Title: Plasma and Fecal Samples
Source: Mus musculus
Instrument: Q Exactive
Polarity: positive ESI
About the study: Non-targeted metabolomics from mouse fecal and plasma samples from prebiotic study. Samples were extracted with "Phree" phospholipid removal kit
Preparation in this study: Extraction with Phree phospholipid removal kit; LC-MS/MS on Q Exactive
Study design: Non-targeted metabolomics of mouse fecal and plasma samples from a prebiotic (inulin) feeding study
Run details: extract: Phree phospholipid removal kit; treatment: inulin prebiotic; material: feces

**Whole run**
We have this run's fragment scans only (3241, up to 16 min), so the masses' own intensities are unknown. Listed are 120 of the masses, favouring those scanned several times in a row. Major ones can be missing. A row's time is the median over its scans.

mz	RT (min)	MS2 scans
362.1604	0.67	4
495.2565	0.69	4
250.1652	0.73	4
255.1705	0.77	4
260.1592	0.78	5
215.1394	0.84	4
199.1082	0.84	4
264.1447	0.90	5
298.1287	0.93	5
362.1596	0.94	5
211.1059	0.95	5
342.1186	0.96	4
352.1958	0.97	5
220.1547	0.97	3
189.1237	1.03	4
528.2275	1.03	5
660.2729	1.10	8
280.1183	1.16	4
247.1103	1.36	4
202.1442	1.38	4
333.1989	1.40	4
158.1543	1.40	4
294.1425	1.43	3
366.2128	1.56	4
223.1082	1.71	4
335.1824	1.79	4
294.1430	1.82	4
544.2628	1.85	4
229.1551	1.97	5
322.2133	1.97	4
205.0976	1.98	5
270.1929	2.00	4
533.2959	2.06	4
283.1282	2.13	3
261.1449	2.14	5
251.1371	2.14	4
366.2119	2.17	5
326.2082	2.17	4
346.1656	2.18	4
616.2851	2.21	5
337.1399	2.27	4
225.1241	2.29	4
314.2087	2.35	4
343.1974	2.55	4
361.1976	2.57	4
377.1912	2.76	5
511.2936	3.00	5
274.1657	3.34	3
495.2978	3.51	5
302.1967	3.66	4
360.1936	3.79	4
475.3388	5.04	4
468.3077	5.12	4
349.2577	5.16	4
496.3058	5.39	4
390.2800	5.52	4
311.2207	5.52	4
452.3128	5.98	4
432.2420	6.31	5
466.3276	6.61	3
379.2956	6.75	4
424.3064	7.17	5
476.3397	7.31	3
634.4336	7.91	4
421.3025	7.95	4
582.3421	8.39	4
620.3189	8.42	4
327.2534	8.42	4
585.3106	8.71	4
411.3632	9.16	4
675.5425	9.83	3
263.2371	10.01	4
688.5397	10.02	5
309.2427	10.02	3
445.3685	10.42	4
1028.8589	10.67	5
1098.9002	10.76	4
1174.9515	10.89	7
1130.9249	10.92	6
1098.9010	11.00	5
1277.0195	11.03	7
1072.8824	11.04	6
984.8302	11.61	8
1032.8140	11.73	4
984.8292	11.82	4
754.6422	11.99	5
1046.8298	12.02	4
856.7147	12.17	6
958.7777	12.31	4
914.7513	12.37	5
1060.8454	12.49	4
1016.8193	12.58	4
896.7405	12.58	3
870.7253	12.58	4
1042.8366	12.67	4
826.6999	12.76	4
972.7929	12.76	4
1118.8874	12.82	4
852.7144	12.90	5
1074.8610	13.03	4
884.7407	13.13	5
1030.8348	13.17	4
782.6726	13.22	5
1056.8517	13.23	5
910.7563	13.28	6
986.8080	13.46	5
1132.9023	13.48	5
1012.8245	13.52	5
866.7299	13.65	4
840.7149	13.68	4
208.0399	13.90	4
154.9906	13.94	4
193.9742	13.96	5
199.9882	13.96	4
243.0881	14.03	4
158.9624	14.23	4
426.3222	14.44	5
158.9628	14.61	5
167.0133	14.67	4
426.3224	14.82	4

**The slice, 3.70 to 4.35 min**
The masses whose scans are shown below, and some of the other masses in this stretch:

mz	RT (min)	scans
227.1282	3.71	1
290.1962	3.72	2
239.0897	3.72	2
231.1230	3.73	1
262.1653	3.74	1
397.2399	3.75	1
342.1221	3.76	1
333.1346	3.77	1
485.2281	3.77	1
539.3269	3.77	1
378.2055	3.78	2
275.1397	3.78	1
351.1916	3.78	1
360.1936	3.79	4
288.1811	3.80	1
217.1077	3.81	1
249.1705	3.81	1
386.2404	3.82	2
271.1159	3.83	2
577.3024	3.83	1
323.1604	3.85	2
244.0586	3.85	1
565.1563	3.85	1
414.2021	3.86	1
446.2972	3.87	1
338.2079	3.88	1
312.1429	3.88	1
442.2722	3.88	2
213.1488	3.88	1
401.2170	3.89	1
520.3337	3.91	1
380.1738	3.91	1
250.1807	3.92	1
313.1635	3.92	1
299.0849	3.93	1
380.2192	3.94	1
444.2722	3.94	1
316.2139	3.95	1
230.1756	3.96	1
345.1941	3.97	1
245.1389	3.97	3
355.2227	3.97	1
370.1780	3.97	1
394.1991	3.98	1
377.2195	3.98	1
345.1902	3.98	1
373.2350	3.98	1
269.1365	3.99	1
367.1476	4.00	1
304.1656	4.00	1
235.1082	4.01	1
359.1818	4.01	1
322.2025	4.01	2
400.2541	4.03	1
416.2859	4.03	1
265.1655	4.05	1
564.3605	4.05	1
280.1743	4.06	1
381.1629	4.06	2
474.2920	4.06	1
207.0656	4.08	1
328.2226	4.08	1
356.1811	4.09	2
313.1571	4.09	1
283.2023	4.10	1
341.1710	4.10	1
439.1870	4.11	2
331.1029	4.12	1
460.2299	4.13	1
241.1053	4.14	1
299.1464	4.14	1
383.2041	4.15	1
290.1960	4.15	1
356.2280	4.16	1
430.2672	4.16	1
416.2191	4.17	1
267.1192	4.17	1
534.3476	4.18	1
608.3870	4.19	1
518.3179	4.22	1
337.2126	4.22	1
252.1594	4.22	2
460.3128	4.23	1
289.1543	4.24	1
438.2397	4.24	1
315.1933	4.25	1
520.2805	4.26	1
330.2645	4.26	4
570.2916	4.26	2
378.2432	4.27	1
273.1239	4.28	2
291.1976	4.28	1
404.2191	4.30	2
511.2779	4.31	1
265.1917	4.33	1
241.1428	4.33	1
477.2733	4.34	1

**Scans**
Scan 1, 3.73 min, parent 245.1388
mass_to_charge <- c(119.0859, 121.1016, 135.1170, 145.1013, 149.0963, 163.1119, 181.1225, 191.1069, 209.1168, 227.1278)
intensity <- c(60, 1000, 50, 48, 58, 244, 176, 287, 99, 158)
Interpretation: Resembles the [M+H]+ spectrum of Hydroxysebacic acid (O=C(O)CCCCCCC(O)CC(=O)O, m/z 219.1227); the precursor differs by +C2H2. Formula C12H20O5, [M+H]+. The scaffold is a hypothesis.
Peak formulas, by exact mass: 119.0859 C9H11+; 121.1016 C9H13+; 135.1170 C10H15+; 145.1013 C11H13+; 149.0963 C10H13O+; 163.1119 C11H15O+; 181.1225 C11H17O2+ (CH2O2 + H2O lost); 191.1069 C12H15O2+ (3 H2O lost); 209.1168 C12H17O3+ (2 H2O lost); 227.1278 C12H19O4+ (H2O lost)

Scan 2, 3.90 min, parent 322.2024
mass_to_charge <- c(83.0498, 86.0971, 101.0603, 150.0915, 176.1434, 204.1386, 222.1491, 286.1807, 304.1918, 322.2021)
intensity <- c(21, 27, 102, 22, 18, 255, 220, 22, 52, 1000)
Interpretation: Best ion formula, uncertain: C18H28NO4+. This scan alone may not settle the call.
Peak formulas, by exact mass: 83.0498 C5H7O+; 86.0971 C5H12N+; 101.0603 C5H9O2+; 150.0915 C9H12NO+; 176.1434 C12H18N+; 204.1386 C13H18NO+; 222.1491 C13H20NO2+; 286.1807 C18H24NO2+ (2 H2O lost); 304.1918 C18H26NO3+ (H2O lost); 322.2021 precursor

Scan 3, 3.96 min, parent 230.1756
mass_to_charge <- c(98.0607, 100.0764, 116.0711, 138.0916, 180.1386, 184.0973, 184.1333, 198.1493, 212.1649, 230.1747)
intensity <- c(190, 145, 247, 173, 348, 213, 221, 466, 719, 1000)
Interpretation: C12H24NO3+; most likely C12H23NO3 as [M+H]+. No structure assigned.
Peak formulas, by exact mass: 98.0607 C5H8NO+; 100.0764 C5H10NO+; 116.0711 C5H10NO2+; 180.1386 C11H18NO+; 184.1333 C10H18NO2+ (C2H6O lost); 198.1493 C11H20NO2+ (CH4O lost); 212.1649 C12H22NO2+ (H2O lost); 230.1747 precursor

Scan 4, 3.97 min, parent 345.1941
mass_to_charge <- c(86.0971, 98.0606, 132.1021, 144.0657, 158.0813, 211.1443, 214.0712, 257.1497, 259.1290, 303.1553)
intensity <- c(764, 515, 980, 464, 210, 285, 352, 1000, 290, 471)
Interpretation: Low-mass fragments fit 144.0657 C6H10NO3+, 132.1021 C6H14NO2+, 98.0606 C5H8NO+, 86.0971 C5H12N+. Possible markers: 86.0971 (leucine or isoleucine immonium). No formula scored well. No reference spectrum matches.

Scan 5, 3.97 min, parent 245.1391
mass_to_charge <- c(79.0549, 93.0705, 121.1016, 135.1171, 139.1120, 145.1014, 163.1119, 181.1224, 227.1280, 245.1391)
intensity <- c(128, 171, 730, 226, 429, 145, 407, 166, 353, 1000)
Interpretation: Formula only (level 4): C12H20O5, [M+H]+.
Peak formulas, by exact mass: 79.0549 C6H7+; 93.0705 C7H9+; 121.1016 C9H13+; 135.1171 C10H15+; 139.1120 C9H15O+; 145.1014 C11H13+; 163.1119 C11H15O+; 181.1224 C11H17O2+ (CH2O2 + H2O lost); 227.1280 C12H19O4+ (H2O lost); 245.1391 precursor

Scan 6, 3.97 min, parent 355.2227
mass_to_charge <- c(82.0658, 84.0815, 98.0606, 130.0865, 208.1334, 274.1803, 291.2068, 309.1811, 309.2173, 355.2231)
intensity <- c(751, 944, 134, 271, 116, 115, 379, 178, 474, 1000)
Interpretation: Ion formula C18H31N2O5+; adduct and structure open. This ion alone may not settle the call.
Peak formulas, by exact mass: 82.0658 C5H8N+; 84.0815 C5H10N+; 98.0606 C5H8NO+; 130.0865 C6H12NO2+; 208.1334 C12H18NO2+; 274.1803 C17H24NO2+; 291.2068 C17H27N2O2+ (CH2O2 + H2O lost); 309.1811 C16H25N2O4+ (C2H6O lost); 309.2173 C17H29N2O3+ (CH2O2 lost); 355.2231 precursor

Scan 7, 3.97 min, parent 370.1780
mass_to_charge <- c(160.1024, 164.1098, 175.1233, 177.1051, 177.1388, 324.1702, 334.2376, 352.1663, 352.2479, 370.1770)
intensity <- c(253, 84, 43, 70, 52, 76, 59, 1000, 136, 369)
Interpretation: Ranked ion formulas (unconfirmed): C20H24N3O4+, score 0.25. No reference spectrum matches.

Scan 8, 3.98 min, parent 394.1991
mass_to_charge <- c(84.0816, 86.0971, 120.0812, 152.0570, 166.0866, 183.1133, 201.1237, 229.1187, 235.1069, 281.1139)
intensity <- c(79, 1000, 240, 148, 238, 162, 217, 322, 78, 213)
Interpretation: C19H28N3O6+; most likely C19H27N3O6 as [M+H]+. No structure assigned.
Peak formulas, by exact mass: 84.0816 C5H10N+; 86.0971 C5H12N+; 120.0812 C8H10N+; 166.0866 C9H12NO2+; 183.1133 C9H15N2O2+; 201.1237 C9H17N2O3+; 229.1187 C10H17N2O4+; 281.1139 C13H17N2O5+

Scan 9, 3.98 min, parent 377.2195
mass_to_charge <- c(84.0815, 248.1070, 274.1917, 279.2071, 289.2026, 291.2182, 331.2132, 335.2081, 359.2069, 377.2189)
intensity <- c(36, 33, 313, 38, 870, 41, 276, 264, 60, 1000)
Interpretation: Losses from the precursor: C2H2O to 335.2081, CH2O2 to 331.2132. Ranked ion formulas (unconfirmed): C19H29N4O4+, score 0.46. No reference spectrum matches.

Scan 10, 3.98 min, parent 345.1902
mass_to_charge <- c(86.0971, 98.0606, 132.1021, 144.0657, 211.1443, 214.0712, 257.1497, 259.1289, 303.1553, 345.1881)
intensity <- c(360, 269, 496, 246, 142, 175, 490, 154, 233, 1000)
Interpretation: Low-mass fragments fit 144.0657 C6H10NO3+, 132.1021 C6H14NO2+, 98.0606 C5H8NO+, 86.0971 C5H12N+. Possible markers: 86.0971 (leucine or isoleucine immonium). No formula scored well. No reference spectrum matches.

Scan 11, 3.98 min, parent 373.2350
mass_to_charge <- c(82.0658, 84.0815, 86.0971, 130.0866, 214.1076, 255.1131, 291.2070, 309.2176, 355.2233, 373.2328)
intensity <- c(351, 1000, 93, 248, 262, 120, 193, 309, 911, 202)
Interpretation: C18H33N2O6+; most likely C18H32N2O6 as [M+H]+. No structure assigned. Class: Carboxylic acids and derivatives.
Peak formulas, by exact mass: 82.0658 C5H8N+; 84.0815 C5H10N+; 86.0971 C5H12N+; 130.0866 C6H12NO2+; 214.1076 C10H16NO4+; 291.2070 C17H27N2O2+; 309.2176 C17H29N2O3+ (CH2O2 + H2O lost); 355.2233 C18H31N2O5+ (H2O lost); 373.2328 precursor

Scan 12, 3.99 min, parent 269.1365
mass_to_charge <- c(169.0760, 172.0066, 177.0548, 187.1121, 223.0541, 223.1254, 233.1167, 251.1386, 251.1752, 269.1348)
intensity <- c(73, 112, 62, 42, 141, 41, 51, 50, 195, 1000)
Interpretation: Losses from the precursor: 2 H2O to 233.1167. No formula scored well. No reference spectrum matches.

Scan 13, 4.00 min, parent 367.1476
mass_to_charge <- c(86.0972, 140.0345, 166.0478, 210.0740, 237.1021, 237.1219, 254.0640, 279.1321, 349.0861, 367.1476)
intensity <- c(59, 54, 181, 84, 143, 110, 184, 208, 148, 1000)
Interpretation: Low-mass fragments fit 140.0345 C6H6NO3+, 86.0972 C5H12N+. Possible markers: 86.0972 (leucine or isoleucine immonium). No formula scored well. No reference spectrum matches.

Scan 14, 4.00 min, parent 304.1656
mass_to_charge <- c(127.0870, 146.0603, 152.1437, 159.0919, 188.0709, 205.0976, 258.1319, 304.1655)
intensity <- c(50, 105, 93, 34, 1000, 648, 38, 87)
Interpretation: [M+H]+ of C16H21N3O3; probably Val-trp, CC(C)C(N)C(=O)NC(Cc1c[nH]c2ccccc12)C(=O)O or a near isomer.
Peak formulas, by exact mass: 127.0870 C6H11N2O+; 146.0603 C9H8NO+; 152.1437 C10H18N+; 188.0709 C11H10NO2+; 205.0976 C11H13N2O2+ (C5H9NO lost); 304.1655 precursor
Candidates for C16H21N3O3 [M+H]+, with the chance of each: Val-trp, CC(C)C(N)C(=O)NC(Cc1c[nH]c2ccccc12)C(=O)O, p=0.41; 2-(2-aminopentanoylamino)-3-(1H-indol-3-yl)propanoic acid, CCCC(N)C(=O)NC(Cc1c[nH]c2ccccc12)C(=O)O, p=0.05; NCCCCC(=O)NC(Cc1c[nH]c2ccccc12)C(=O)O (in silico), p=0.03; not listed, p=0.51

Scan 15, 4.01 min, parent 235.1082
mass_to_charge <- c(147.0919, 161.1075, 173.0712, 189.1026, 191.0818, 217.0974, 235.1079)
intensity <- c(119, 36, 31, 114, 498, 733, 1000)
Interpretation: Ion formula C12H15N2O3+; adduct and structure open.
Peak formulas, by exact mass: 147.0919 C9H11N2+ (C3H4O3 lost); 161.1075 C10H13N2+ (C2H2O3 lost); 173.0712 C10H9N2O+ (C2H6O2 lost); 189.1026 C11H13N2O+ (CH2O2 lost); 191.0818 C10H11N2O2+ (C2H4O lost); 217.0974 C12H13N2O2+ (H2O lost); 235.1079 precursor

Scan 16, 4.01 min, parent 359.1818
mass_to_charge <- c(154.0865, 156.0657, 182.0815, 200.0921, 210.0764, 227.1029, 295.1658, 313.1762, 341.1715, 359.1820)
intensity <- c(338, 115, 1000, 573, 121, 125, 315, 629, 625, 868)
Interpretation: C16H27N2O7+; most likely C16H26N2O7 as [M+H]+. No structure assigned. Class: Carboxylic acids and derivatives.
Peak formulas, by exact mass: 154.0865 C8H12NO2+; 156.0657 C7H10NO3+; 182.0815 C9H12NO3+; 200.0921 C9H14NO4+; 210.0764 C10H12NO4+; 227.1029 C10H15N2O4+; 295.1658 C15H23N2O4+ (CH2O2 + H2O lost); 313.1762 C15H25N2O5+ (CH2O2 lost); 341.1715 C16H25N2O6+ (H2O lost); 359.1820 precursor

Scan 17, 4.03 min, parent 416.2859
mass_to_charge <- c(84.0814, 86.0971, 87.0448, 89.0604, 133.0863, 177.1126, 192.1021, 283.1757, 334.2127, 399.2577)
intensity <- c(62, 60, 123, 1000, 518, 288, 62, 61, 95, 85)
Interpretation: C18H42NO9+; most likely C18H38O9 as [M+NH4]+. No structure assigned. Class: Organooxygen compounds.
Peak formulas, by exact mass: 87.0448 C4H7O2+; 89.0604 C4H9O2+; 133.0863 C6H13O3+; 177.1126 C8H17O4+; 192.1021 C11H14NO2+; 283.1757 C12H27O7+
Candidates for C18H38O9 [M+NH4]+, with the chance of each: 3,6,9,12,15,18,21,24-octaoxahexacosan-1-ol, CCOCCOCCOCCOCCOCCOCCOCCOCCO, p=0.22; not listed, p=0.78

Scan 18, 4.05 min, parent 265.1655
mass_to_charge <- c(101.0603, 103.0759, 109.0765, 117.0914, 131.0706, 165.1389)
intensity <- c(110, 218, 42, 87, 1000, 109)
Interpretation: C12H25O6+; most likely C12H24O6 as [M+H]+. No structure assigned.
Peak formulas, by exact mass: 101.0603 C5H9O2+; 103.0759 C5H11O2+; 117.0914 C6H13O2+; 131.0706 C6H11O3+
Candidates for C12H24O6 [M+H]+, with the chance of each: CC(O)COC(C)COC(C)COC(C)C(=O)O (in silico), p=0.15; 2-[2-(2-hydroxypropoxy)propoxy]propyl 2-hydroxypropanoate, CC(O)COC(C)COC(C)COC(=O)C(C)O, p=0.05; 18-Crown-6, C1COCCOCCOCCOCCOCCO1, p=0.03; not listed, p=0.77

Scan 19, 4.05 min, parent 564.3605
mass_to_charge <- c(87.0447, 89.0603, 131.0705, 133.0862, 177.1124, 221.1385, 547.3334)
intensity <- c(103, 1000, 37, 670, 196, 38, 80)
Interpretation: [M+NH4]+ of dodecaethylene glycol (C24H50O13); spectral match. C(COCCO)OCCOCCOCCOCCOCCOCCOCCOCCOCCOCCO.
Peak formulas, by exact mass: 87.0447 C4H7O2+; 89.0603 C4H9O2+ (piece *CCOCCO); 131.0705 C6H11O3+; 133.0862 C6H13O3+ (piece *CCOCCOCCO); 177.1124 C8H17O4+ (piece *CCOCCOCCOCCO); 221.1385 C10H21O5+ (piece *CCOCCOCCOCCOCCO); 547.3334 C24H51O13+ (NH3 lost)

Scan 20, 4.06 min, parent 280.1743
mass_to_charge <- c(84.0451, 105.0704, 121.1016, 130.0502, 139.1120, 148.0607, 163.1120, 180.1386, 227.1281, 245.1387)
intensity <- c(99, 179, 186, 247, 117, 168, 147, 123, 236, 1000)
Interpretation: Ion formula C12H26NO6+; adduct and structure open.
Peak formulas, by exact mass: 105.0704 C8H9+; 121.1016 C9H13+; 139.1120 C9H15O+; 163.1120 C11H15O+; 180.1386 C11H18NO+; 227.1281 C12H19O4+ (2 H2O + NH3 lost); 245.1387 C12H21O5+ (H2O + NH3 lost)

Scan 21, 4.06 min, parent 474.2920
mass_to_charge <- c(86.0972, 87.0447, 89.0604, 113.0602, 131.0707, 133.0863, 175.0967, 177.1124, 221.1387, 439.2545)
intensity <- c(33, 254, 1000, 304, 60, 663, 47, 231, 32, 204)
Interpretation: C20H44NO11+; most likely C20H40O11 as [M+NH4]+. No structure assigned.
Peak formulas, by exact mass: 87.0447 C4H7O2+; 89.0604 C4H9O2+; 113.0602 C6H9O2+; 131.0707 C6H11O3+; 133.0863 C6H13O3+; 175.0967 C8H15O4+; 177.1124 C8H17O4+; 439.2545 C20H39O10+ (H2O + NH3 lost)
Candidates for C20H40O11 [M+NH4]+, with the chance of each: O=C(O)CCCOCCOCCOCCOCCOCCOCCOCCOCCO (in silico), p=0.07; COC(=O)CCOCCOCCOCCOCCOCCOCCOCCOCCO, p=0.06; not listed, p=0.87

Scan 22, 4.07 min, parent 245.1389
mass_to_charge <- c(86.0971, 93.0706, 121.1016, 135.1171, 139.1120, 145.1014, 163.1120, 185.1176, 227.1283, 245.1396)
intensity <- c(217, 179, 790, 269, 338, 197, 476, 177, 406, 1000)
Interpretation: Precursor ion composition C12H21O5+; no structure assigned.
Peak formulas, by exact mass: 93.0706 C7H9+; 121.1016 C9H13+; 135.1171 C10H15+; 139.1120 C9H15O+; 145.1014 C11H13+; 163.1120 C11H15O+; 185.1176 C10H17O3+ (C2H4O2 lost); 227.1283 C12H19O4+ (H2O lost); 245.1396 precursor

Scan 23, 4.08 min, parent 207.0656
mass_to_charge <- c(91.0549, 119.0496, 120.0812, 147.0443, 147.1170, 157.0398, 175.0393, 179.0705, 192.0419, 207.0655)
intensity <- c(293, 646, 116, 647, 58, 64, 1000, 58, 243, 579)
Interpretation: Sinapic acid, C11H12O5, [M+H-H2O]+, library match (level 2). SMILES COc1cc(C=CC(=O)O)cc(OC)c1O Regioisomers cannot be ruled out by MS2.
Peak formulas, by exact mass: 91.0549 C7H7+ benzyl/tropylium; 119.0496 C8H7O+ (C3H4O3 lost); 147.0443 C9H7O2+ coumaroyl acylium; 175.0393 C10H7O3+ (CH4O lost); 179.0705 C10H11O3+ (CO lost); 192.0419 C10H8O4+•; 207.0655 precursor

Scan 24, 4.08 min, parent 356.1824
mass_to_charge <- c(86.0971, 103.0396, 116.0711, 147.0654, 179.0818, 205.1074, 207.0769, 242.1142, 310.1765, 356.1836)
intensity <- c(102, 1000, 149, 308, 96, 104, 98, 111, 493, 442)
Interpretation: Best ion formula, uncertain: C16H26N3O6+.
Peak formulas, by exact mass: 86.0971 C5H12N+; 103.0396 C4H7O3+; 116.0711 C5H10NO2+; 147.0654 C6H11O4+; 179.0818 C9H11N2O2+; 205.1074 C9H17O5+; 207.0769 C10H11N2O3+; 242.1142 C10H16N3O4+; 310.1765 C15H24N3O4+ (CH2O2 lost); 356.1836 precursor

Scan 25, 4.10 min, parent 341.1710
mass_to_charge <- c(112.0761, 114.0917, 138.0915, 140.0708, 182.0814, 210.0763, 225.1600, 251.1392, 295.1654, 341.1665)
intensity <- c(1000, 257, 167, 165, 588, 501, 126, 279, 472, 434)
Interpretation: Best ion formula, uncertain: C16H25N2O6+.
Peak formulas, by exact mass: 112.0761 C6H10NO+; 114.0917 C6H12NO+; 138.0915 C8H12NO+; 140.0708 C7H10NO2+; 182.0814 C9H12NO3+; 210.0763 C10H12NO4+; 225.1600 C12H21N2O2+; 251.1392 C13H19N2O3+ (C3H6O3 lost); 295.1654 C15H23N2O4+ (CH2O2 lost)

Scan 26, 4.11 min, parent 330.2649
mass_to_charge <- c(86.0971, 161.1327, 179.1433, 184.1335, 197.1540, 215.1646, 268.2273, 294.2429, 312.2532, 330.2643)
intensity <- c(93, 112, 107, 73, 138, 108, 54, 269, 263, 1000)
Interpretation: C18H36NO4+; most likely C18H35NO4 as [M+H]+. No structure assigned.
Peak formulas, by exact mass: 86.0971 C5H12N+; 161.1327 C12H17+; 179.1433 C12H19O+; 184.1335 C10H18NO2+; 197.1540 C12H21O2+; 215.1646 C12H23O3+; 268.2273 C16H30NO2+ (C2H6O2 lost); 294.2429 C18H32NO2+ (2 H2O lost); 312.2532 C18H34NO3+ (H2O lost); 330.2643 precursor

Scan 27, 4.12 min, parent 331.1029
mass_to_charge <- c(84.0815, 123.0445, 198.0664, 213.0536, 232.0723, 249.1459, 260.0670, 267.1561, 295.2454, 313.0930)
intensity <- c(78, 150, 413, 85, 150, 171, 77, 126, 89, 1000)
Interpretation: Losses from the precursor: H2O to 313.0930. Low-mass fragments fit 123.0445 C7H7O2+, 84.0815 C5H10N+. Ranked ion formulas (unconfirmed): C15H15N4O5+, score 0.09. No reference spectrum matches.

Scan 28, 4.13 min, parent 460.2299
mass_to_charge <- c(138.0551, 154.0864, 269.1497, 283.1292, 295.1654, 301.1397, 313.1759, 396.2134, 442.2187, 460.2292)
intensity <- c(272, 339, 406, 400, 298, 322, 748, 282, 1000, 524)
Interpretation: Best formula C20H33N3O9 as [M+H]+; not identified further.
Peak formulas, by exact mass: 138.0551 C7H8NO2+; 154.0864 C8H12NO2+; 269.1497 C13H21N2O4+; 283.1292 C13H19N2O5+; 295.1654 C15H23N2O4+; 301.1397 C13H21N2O6+; 313.1759 C15H25N2O5+; 396.2134 C19H30N3O6+ (CH2O2 + H2O lost); 442.2187 C20H32N3O8+ (H2O lost); 460.2292 precursor

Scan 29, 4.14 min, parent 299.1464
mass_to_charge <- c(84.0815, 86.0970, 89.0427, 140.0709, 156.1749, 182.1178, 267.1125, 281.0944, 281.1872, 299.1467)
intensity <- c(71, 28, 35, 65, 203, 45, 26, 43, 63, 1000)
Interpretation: Low-mass fragments fit 140.0709 C7H10NO2+, 86.0970 C5H12N+, 84.0815 C5H10N+. Possible markers: 84.0815 (lysine or pipecolate immonium). Ranked ion formulas (unconfirmed): C10H23N2O8+, score 0.30. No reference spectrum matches.

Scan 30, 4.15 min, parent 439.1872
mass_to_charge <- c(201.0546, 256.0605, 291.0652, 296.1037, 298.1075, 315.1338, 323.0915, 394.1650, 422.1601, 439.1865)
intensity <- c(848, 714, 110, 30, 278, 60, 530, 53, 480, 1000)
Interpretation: Best ion formula, uncertain: C24H27N2O6+.
Peak formulas, by exact mass: 201.0546 C12H9O3+; 256.0605 C14H10NO4+; 291.0652 C18H11O4+; 298.1075 C17H16NO4+; 315.1338 C17H19N2O4+; 323.0915 C19H15O5+; 394.1650 C23H24NO5+ (CH3NO lost); 422.1601 C24H24NO6+ (NH3 lost); 439.1865 precursor

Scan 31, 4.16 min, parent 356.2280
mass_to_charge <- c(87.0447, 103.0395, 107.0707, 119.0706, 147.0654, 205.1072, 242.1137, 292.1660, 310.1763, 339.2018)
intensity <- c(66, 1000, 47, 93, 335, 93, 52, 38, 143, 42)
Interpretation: C15H34NO8+; most likely C15H30O8 as [M+NH4]+. No structure assigned.
Peak formulas, by exact mass: 87.0447 C4H7O2+; 103.0395 C4H7O3+; 107.0707 C4H11O3+; 119.0706 C5H11O3+; 147.0654 C6H11O4+; 339.2018 C15H31O8+ (NH3 lost)

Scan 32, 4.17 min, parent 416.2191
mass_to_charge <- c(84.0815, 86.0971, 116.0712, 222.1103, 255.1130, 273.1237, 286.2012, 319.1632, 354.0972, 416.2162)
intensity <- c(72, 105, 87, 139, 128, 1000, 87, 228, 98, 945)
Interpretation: Low-mass fragments fit 116.0712 C5H10NO2+, 86.0971 C5H12N+, 84.0815 C5H10N+. No formula scored well. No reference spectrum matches.

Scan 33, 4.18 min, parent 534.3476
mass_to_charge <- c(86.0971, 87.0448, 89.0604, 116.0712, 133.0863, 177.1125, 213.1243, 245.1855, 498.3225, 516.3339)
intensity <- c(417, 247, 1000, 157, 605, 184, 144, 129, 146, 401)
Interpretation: Low-mass fragments fit 133.0863 C6H13O3+, 116.0712 C5H10NO2+, 89.0604 C4H9O2+, 87.0448 C4H7O2+, 86.0971 C5H12N+. Possible markers: 133.0863 (polyethylene glycol unit), 89.0604 (polyethylene glycol unit), 86.0971 (leucine or isoleucine immonium). No formula scored well. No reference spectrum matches.

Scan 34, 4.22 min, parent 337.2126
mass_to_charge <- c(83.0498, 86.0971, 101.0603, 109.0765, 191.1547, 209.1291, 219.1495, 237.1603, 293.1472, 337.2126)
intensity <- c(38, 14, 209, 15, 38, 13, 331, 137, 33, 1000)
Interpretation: Level 4: C18H28N2O4 | [M+H]+.
Peak formulas, by exact mass: 83.0498 C5H7O+; 86.0971 C5H12N+; 101.0603 C5H9O2+; 109.0765 C6H9N2+; 191.1547 C12H19N2+; 209.1291 C11H17N2O2+; 219.1495 C13H19N2O+; 237.1603 C13H21N2O2+; 337.2126 precursor

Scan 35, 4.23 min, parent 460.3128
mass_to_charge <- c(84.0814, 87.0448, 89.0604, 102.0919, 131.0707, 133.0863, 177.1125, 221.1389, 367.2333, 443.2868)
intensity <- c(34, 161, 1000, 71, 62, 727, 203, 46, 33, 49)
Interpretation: Ion formula C20H46NO10+; adduct and structure open.
Peak formulas, by exact mass: 87.0448 C4H7O2+; 89.0604 C4H9O2+; 131.0707 C6H11O3+; 133.0863 C6H13O3+; 177.1125 C8H17O4+; 221.1389 C10H21O5+; 443.2868 C20H43O10+ (NH3 lost)

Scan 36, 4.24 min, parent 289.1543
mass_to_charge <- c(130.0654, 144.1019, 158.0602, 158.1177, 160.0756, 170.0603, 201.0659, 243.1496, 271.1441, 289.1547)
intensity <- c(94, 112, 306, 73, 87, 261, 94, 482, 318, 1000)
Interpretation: C16H21N2O3+; most likely C16H20N2O3 as [M+H]+. No structure assigned.
Peak formulas, by exact mass: 130.0654 C9H8N+; 144.1019 C7H14NO2+; 158.0602 C10H8NO+; 158.1177 C8H16NO2+; 160.0756 C10H10NO+; 170.0603 C11H8NO+; 201.0659 C11H9N2O2+ (C5H12O lost); 243.1496 C15H19N2O+ (CH2O2 lost); 271.1441 C16H19N2O2+ (H2O lost); 289.1547 precursor

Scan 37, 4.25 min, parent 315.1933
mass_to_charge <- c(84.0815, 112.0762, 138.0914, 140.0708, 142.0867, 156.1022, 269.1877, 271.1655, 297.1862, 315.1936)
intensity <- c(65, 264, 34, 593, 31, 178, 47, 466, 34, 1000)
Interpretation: C15H27N2O5+; most likely C15H26N2O5 as [M+H]+. No structure assigned.
Peak formulas, by exact mass: 84.0815 C5H10N+; 112.0762 C6H10NO+; 138.0914 C8H12NO+; 140.0708 C7H10NO2+; 142.0867 C7H12NO2+; 156.1022 C8H14NO2+; 269.1877 C14H25N2O3+ (CH2O2 lost); 271.1655 C13H23N2O4+ (C2H4O lost); 315.1936 precursor

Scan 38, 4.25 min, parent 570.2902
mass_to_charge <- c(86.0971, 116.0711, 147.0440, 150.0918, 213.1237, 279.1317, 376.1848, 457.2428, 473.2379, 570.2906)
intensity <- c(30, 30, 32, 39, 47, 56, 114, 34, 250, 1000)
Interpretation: Low-mass fragments fit 150.0918 C9H12NO+, 116.0711 C5H10NO2+, 86.0971 C5H12N+. No formula scored well. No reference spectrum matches.

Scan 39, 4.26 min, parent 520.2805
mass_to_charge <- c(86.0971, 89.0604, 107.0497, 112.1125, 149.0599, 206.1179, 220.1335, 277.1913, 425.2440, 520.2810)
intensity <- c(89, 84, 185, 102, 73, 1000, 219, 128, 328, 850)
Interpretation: Low-mass fragments fit 112.1125 C7H14N+, 107.0497 C7H7O+, 89.0604 C4H9O2+, 86.0971 C5H12N+. Ranked ion formulas (unconfirmed): C30H38N3O5+, score 0.21. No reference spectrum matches.

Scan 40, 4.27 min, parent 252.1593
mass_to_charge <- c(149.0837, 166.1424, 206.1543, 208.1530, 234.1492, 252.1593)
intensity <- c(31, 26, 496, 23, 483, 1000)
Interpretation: C14H22NO3+; most likely C14H21NO3 as [M+H]+. No structure assigned.
Peak formulas, by exact mass: 206.1543 C13H20NO+ (CH2O2 lost); 234.1492 C14H20NO2+ (H2O lost); 252.1593 precursor
Candidates for C14H21NO3 [M+H]+, with the chance of each: CC(C)CC(NCCc1ccc(O)cc1)C(=O)O, p=0.10; 8-(5-hydroxy-6-methyl-2-pyridinyl)octanoic acid, Cc1nc(CCCCCCCC(=O)O)ccc1O, p=0.06; 2-[(2-hydroxy-2-phenylethyl)amino]-4-methylpentanoic acid, CC(C)CC(NCC(O)c1ccccc1)C(=O)O, p=0.05; not listed, p=0.79

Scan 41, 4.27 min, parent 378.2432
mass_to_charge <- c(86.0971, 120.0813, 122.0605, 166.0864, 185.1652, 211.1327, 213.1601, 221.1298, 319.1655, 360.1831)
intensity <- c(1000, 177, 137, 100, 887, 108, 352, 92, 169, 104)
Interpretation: Low-mass fragments fit 122.0605 C7H8NO+, 120.0813 C8H10N+, 86.0971 C5H12N+. Possible markers: 120.0813 (phenylalanine immonium), 86.0971 (leucine or isoleucine immonium). Ranked ion formulas (unconfirmed): C17H36N3O4S+, score 0.10. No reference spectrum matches.

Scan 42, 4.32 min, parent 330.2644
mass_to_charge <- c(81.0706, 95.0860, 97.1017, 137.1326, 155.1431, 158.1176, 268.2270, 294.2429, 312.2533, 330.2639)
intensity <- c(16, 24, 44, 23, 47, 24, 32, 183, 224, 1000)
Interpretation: C18H36NO4+; most likely C18H35NO4 as [M+H]+. No structure assigned.
Peak formulas, by exact mass: 81.0706 C6H9+; 95.0860 C7H11+; 97.1017 C7H13+; 137.1326 C10H17+; 155.1431 C10H19O+; 158.1176 C8H16NO2+; 268.2270 C16H30NO2+ (C2H6O2 lost); 294.2429 C18H32NO2+ (2 H2O lost); 312.2533 C18H34NO3+ (H2O lost); 330.2639 precursor

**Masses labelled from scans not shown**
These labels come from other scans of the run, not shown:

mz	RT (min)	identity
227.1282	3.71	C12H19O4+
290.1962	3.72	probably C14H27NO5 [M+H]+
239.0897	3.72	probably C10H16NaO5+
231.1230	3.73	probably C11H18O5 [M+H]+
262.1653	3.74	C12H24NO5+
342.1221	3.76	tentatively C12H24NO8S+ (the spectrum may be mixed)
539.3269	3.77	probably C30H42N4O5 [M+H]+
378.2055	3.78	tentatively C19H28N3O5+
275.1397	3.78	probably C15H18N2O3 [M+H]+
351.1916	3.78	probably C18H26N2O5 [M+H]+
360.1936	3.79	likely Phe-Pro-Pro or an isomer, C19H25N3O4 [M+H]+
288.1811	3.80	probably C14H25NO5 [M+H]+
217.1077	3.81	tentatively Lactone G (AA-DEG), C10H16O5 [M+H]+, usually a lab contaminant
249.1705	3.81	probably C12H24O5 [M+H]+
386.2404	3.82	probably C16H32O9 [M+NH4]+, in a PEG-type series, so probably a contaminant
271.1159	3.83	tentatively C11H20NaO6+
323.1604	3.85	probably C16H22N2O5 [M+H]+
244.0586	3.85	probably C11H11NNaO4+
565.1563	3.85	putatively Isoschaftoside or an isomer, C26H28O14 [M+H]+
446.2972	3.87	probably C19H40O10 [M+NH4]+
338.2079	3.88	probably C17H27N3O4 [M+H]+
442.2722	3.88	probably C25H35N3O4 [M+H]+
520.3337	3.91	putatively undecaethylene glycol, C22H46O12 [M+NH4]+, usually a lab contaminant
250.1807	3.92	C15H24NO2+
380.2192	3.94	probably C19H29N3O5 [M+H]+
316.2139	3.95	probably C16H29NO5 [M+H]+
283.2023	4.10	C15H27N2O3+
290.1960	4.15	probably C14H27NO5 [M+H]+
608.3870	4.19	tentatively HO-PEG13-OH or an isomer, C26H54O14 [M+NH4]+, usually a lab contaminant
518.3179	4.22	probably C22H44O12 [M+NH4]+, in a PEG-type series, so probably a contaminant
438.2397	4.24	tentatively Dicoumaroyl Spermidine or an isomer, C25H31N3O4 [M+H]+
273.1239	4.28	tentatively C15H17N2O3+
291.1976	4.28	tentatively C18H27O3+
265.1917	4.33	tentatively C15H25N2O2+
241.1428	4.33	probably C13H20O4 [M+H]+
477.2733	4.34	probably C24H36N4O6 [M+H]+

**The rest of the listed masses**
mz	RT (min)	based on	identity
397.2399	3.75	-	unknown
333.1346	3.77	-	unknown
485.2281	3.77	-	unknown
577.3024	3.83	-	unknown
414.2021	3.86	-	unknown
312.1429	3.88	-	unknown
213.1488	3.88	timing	probably [M+H-2H2O]+ of the molecule that gives 249.1705 (C12H24O5)
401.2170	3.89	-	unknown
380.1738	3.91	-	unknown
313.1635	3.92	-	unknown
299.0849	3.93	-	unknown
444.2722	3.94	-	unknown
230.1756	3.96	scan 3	probably C12H23NO3 [M+H]+
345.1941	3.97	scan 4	unknown
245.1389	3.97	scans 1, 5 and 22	probably C12H20O5 [M+H]+
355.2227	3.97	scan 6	probably C18H31N2O5+
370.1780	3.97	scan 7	unknown
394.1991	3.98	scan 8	probably C19H27N3O6 [M+H]+
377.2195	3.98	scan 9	unknown
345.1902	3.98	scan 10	unknown
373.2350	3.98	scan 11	probably C18H32N2O6 [M+H]+
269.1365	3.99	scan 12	unknown
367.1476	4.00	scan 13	unknown
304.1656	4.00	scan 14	likely Val-trp or an isomer, C16H21N3O3 [M+H]+
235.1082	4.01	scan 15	C12H15N2O3+
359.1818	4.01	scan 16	probably C16H26N2O7 [M+H]+
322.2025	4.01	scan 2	tentatively C18H28NO4+
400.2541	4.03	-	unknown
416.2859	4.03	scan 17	probably C18H38O9 [M+NH4]+
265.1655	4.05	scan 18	probably C12H24O6 [M+H]+
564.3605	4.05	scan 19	putatively dodecaethylene glycol, C24H50O13 [M+NH4]+, usually a lab contaminant
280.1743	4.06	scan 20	C12H26NO6+
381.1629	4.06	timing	probably [M+Na]+ of the molecule that gives 359.1818 (C16H26N2O7)
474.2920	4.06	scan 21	probably C20H40O11 [M+NH4]+, in a PEG-type series, so probably a contaminant
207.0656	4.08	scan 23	putatively Sinapic acid, C11H12O5 [M+H-H2O]+
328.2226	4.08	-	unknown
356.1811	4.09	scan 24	tentatively C16H26N3O6+
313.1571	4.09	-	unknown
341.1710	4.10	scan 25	tentatively C16H25N2O6+
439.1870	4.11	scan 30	tentatively C24H27N2O6+
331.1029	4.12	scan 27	unknown
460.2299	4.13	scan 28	probably C20H33N3O9 [M+H]+
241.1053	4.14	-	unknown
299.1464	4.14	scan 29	unknown
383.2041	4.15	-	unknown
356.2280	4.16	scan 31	probably C15H30O8 [M+NH4]+
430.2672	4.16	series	probably an ethoxylated polymer, in a series 44.026 Da apart in neutral mass
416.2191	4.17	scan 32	unknown
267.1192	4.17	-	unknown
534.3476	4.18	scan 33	unknown
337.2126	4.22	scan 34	probably C18H28N2O4 [M+H]+
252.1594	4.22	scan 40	probably C14H21NO3 [M+H]+
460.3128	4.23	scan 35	C20H46NO10+
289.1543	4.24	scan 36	probably C16H20N2O3 [M+H]+
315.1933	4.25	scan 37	probably C15H26N2O5 [M+H]+
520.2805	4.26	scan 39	unknown
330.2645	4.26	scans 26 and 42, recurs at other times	probably C18H35NO4 [M+H]+ (perhaps background, or a peak's tail)
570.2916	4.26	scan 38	unknown
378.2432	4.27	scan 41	unknown
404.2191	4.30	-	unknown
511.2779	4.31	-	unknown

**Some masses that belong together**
- At 3.81 min, 2 masses probably come from one molecule, C12H24O5: 249.1705 [M+H]+ and 213.1488 [M+H-2H2O]+.
- At 4.01 min, 2 masses probably come from one molecule, C16H26N2O7: 359.1818 [M+H]+ and 381.1629 [M+Na]+.